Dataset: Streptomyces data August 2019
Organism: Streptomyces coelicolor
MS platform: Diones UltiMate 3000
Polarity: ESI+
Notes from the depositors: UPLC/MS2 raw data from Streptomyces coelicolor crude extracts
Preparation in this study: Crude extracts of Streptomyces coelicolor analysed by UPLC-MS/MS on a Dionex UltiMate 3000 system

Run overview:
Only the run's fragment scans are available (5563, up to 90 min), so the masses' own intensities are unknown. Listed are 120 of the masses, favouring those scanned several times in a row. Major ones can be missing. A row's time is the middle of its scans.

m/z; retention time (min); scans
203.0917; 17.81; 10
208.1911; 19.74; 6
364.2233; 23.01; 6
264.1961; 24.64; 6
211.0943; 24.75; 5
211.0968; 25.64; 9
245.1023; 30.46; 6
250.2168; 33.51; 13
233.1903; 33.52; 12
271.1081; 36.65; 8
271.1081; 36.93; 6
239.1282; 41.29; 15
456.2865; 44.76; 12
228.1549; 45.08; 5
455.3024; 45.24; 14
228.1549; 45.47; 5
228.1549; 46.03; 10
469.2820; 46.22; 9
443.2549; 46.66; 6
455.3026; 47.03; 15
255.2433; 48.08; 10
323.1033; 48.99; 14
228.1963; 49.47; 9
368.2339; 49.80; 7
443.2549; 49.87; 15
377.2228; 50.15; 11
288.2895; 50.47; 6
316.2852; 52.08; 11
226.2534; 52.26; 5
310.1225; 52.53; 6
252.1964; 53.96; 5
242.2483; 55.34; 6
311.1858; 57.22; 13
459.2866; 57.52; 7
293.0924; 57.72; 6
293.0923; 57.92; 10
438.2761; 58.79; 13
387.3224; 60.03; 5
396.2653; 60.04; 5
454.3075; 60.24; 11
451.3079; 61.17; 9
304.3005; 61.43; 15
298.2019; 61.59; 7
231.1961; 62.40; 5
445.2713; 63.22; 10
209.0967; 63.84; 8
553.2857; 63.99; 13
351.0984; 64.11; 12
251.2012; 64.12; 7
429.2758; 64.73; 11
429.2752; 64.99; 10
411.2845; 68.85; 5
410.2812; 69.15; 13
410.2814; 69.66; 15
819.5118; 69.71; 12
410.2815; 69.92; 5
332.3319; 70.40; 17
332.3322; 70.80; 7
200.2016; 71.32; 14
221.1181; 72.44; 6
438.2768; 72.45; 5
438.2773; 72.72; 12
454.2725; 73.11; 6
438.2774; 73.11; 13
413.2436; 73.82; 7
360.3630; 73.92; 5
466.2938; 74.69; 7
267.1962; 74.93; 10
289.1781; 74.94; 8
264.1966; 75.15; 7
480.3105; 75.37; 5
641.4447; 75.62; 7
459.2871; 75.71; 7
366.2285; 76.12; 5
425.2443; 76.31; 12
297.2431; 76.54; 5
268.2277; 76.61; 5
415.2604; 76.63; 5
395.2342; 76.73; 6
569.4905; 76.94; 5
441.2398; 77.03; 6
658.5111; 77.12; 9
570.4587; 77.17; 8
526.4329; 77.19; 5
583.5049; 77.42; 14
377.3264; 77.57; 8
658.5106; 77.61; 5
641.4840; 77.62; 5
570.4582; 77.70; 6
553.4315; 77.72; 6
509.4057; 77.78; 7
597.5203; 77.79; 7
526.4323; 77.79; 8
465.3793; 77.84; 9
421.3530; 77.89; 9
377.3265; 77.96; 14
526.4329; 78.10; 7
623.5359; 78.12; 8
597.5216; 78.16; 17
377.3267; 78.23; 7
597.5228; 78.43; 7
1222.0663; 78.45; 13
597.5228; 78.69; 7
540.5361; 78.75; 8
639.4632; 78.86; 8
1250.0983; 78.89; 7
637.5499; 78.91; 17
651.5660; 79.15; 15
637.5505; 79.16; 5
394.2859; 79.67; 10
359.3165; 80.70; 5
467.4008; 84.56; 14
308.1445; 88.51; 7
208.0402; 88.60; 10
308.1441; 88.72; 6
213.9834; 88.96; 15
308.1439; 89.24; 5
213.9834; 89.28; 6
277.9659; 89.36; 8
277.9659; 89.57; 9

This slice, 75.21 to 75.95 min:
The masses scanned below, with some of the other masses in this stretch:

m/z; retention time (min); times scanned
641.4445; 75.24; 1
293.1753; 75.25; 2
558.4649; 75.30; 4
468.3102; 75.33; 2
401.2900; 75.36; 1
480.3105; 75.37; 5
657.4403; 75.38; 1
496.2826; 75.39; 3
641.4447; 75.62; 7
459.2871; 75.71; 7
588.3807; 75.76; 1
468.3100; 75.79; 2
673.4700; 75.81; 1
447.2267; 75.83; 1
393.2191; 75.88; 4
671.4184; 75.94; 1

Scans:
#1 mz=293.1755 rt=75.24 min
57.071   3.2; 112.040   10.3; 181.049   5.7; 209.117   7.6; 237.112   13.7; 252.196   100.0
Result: Composition C17H25O4+; not identified further. A better scan would help confirm this. Some main peaks are unassigned, so the spectrum may be mixed.

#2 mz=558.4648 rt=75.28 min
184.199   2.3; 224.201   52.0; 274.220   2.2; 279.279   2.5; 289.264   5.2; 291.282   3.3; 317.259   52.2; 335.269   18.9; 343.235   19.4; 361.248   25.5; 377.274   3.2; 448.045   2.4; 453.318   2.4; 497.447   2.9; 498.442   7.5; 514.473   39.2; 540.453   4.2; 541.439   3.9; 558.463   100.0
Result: Losses from the precursor: CO2 to 514.473. Ranked ion formulas (unconfirmed): C34H60N3O3+, score 0.65; C32H65NO4P+, score 0.35. If right, neutral C34H59N3O3, [M+H]+. Assuming C34H60N3O3+: fragment formulas: 541.439 C34H57N2O3+, 540.453 C34H58N3O2+, 514.473 C33H60N3O+, 498.442 C32H56N3O+, 497.447 C33H57N2O+, 361.248 C21H33N2O3+, 335.269 C20H35N2O2+, 317.259 C20H33N2O+, 289.264 C19H33N2+, 279.279 C18H35N2+, 224.201 C14H26NO+.

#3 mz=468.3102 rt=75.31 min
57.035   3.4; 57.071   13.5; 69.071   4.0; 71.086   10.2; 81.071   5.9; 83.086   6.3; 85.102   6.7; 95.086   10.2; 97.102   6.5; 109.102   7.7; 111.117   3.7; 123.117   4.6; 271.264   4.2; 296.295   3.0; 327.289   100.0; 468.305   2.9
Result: lysophosphatidylethanolamine; LPE 17:0; C22H46NO7P; [M+H]+. The spectrum gives chain length, not branching or attachment site.
Assigned peaks:
468.305 C22H47NO7P+ precursor
327.289 C20H39O3+ loss of C2H8NO4P
271.264 C17H35O2+ loss of C5H12NO5P
123.117 C9H15+
109.102 C8H13+
97.102 C7H13+
95.086 C7H11+
85.102 C6H13+
83.086 C6H11+
81.071 C6H9+
71.086 C5H11+
69.071 C5H9+
57.071 C4H9+

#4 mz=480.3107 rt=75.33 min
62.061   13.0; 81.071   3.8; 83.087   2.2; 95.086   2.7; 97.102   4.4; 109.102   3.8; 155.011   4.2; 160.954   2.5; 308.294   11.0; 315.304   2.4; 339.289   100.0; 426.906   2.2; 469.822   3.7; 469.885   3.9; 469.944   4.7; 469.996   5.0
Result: LPE 18:1, C23H46NO7P, [M+H]+; lysophosphatidylethanolamine by its class-specific fragments.
Assigned peaks:
339.289 C21H39O3+ loss of C2H8NO4P
308.294 C20H38NO+ loss of C3H9O6P
155.011 C3H8O5P+
97.102 C7H13+
62.061 C2H8NO+

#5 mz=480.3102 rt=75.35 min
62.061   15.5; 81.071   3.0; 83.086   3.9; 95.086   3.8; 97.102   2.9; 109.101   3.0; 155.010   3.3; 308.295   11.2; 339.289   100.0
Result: [M+H]+ of LPE 18:1, C23H46NO7P (rule-based lipid annotation).
Assigned peaks:
339.289 C21H39O3+ loss of C2H8NO4P
308.295 C20H38NO+ loss of C3H9O6P
62.061 C2H8NO+

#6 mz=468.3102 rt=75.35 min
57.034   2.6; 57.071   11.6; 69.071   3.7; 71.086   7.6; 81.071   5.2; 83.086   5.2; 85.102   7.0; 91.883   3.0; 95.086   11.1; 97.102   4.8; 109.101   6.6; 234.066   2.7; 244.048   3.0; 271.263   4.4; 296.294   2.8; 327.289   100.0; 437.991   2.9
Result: [M+H]+ of LPE 17:0, C22H46NO7P (rule-based lipid annotation).
Assigned peaks:
327.289 C20H39O3+ loss of C2H8NO4P
271.263 C17H35O2+ loss of C5H12NO5P
109.101 C8H13+
97.102 C7H13+
95.086 C7H11+
85.102 C6H13+
83.086 C6H11+
81.071 C6H9+
71.086 C5H11+
57.071 C4H9+

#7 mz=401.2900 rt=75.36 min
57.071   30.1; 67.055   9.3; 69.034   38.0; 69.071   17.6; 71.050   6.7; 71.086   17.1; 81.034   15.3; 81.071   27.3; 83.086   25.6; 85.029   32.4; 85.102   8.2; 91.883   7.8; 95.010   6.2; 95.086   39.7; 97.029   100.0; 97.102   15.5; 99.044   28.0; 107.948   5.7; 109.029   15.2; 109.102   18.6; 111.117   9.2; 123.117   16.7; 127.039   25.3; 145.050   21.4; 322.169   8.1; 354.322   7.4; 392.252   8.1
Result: Composition C22H41O6+; not identified further. (p = 1.00).
Assigned peaks:
145.050 C6H9O4+
127.039 C6H7O3+
123.117 C9H15+
111.117 C8H15+
109.102 C8H13+
109.029 C6H5O2+
99.044 C5H7O2+
97.102 C7H13+
97.029 C5H5O2+
95.086 C7H11+
85.102 C6H13+
85.029 C4H5O2+
83.086 C6H11+
81.071 C6H9+
81.034 C5H5O+
71.086 C5H11+
71.050 C4H7O+
69.071 C5H9+
69.034 C4H5O+
67.055 C5H7+
57.071 C4H9+

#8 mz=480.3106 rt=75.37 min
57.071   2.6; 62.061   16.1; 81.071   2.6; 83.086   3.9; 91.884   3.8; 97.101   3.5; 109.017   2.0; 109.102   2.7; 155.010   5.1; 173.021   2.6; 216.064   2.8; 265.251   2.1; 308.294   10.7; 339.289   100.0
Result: Level 3: LPE 18:1 | C23H46NO7P | [M+H]+.
Assigned peaks:
339.289 C21H39O3+ loss of C2H8NO4P
155.010 C3H8O5P+
62.061 C2H8NO+

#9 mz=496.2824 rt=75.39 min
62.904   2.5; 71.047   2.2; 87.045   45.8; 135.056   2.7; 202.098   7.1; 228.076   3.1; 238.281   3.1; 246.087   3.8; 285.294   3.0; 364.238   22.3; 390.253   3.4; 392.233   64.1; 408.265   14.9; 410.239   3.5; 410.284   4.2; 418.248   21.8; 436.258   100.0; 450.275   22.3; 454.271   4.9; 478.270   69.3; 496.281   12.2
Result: Losses from the precursor: H2O to 478.270.

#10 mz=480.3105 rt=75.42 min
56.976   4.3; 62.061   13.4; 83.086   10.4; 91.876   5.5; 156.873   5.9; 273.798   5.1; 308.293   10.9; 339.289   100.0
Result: Lipid: LPE 18:1 (C23H46NO7P, [M+H]+).
Assigned peaks:
339.289 C21H39O3+ loss of C2H8NO4P
83.086 C6H11+
62.061 C2H8NO+

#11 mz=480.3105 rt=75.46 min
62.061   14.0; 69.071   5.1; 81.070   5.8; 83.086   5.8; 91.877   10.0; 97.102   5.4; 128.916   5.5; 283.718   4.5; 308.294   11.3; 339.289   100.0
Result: Fragments are those of a lysophosphatidylethanolamine. Mass fits LPE 18:1, C23H46NO7P, as [M+H]+.
Assigned peaks:
339.289 C21H39O3+ loss of C2H8NO4P
308.294 C20H38NO+ loss of C3H9O6P
97.102 C7H13+
83.086 C6H11+
81.070 C6H9+
69.071 C5H9+
62.061 C2H8NO+

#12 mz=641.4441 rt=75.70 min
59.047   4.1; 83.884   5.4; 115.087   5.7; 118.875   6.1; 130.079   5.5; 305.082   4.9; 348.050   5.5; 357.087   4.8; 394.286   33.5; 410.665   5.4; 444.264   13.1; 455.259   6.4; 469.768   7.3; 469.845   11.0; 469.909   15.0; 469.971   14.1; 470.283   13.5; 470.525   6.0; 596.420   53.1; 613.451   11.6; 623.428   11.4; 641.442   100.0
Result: Losses from the precursor: CO to 613.451.

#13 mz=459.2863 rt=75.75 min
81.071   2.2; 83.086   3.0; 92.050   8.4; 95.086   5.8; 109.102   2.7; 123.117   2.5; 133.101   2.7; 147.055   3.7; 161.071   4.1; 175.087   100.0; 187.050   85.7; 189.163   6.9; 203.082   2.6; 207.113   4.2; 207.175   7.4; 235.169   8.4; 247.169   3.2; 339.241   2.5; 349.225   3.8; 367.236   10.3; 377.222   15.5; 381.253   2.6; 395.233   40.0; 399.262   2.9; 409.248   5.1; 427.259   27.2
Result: Likely formula C26H38N2O5 ([M+H]+, ion C26H39N2O5+). (p = 0.84).
Assigned peaks:
427.259 C25H35N2O4+ loss of CH4O
409.248 C25H33N2O3+
395.233 C24H31N2O3+
377.222 C24H29N2O2+
367.236 C20H33NO5+•
235.169 C15H23O2+
207.175 C14H23O+
207.113 C11H15N2O2+
189.163 C14H21+
187.050 C10H7N2O2+
175.087 C10H11N2O+
161.071 C9H9N2O+
95.086 C7H11+
92.050 C6H6N+

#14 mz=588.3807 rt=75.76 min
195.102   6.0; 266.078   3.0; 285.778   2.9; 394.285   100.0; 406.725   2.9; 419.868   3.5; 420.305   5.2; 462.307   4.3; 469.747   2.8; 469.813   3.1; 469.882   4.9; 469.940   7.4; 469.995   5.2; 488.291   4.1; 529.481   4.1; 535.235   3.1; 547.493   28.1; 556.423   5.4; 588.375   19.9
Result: Ranked ion formulas (unconfirmed): C27H60NO8P2+, score 0.13.

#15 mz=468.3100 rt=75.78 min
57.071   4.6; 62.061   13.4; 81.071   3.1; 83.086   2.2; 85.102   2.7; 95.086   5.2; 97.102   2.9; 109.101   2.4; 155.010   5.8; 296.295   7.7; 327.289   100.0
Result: Level 3: LPE 17:0 | C22H46NO7P | [M+H]+. Branching and the place of the chain on the backbone are not determined.
Assigned peaks:
327.289 C20H39O3+ loss of C2H8NO4P
296.295 C19H38NO+ loss of C3H9O6P
155.010 C3H8O5P+
95.086 C7H11+
62.061 C2H8NO+
57.071 C4H9+

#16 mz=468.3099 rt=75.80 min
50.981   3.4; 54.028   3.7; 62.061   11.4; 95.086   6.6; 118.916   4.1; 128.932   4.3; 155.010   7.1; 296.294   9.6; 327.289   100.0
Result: Lipid: LPE 17:0 (C22H46NO7P, [M+H]+). Branching and the place of the chain on the backbone are not determined.
Assigned peaks:
327.289 C20H39O3+ loss of C2H8NO4P
95.086 C7H11+
62.061 C2H8NO+

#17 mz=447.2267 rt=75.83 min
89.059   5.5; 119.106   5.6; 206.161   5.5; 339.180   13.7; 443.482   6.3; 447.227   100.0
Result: Tentative composition C25H32N2NaO4+. (p = 0.51).
Assigned peaks:
447.227 C25H32N2NaO4+ precursor
339.180 C19H26NNaO3+•
119.106 C6H15O2+

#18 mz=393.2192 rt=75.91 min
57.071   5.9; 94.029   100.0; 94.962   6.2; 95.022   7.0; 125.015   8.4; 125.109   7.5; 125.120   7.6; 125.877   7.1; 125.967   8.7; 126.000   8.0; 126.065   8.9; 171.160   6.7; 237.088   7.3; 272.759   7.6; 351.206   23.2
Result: Unknown.

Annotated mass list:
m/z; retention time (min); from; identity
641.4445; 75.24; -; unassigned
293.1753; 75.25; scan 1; probably C17H25O4+ (the spectrum may be mixed)
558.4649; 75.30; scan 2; unassigned
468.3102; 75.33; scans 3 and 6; LPE 17:0, C22H46NO7P [M+H]+
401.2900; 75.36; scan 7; C22H41O6+
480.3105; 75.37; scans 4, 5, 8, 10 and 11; LPE 18:1, C23H46NO7P [M+H]+
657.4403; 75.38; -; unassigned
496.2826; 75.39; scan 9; unassigned
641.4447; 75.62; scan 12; unassigned
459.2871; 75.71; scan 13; probably C26H38N2O5 [M+H]+
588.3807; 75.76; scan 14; unassigned
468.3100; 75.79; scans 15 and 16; LPE 17:0, C22H46NO7P [M+H]+
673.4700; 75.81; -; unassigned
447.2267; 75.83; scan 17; tentatively C25H32N2NaO4+
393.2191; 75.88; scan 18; unassigned
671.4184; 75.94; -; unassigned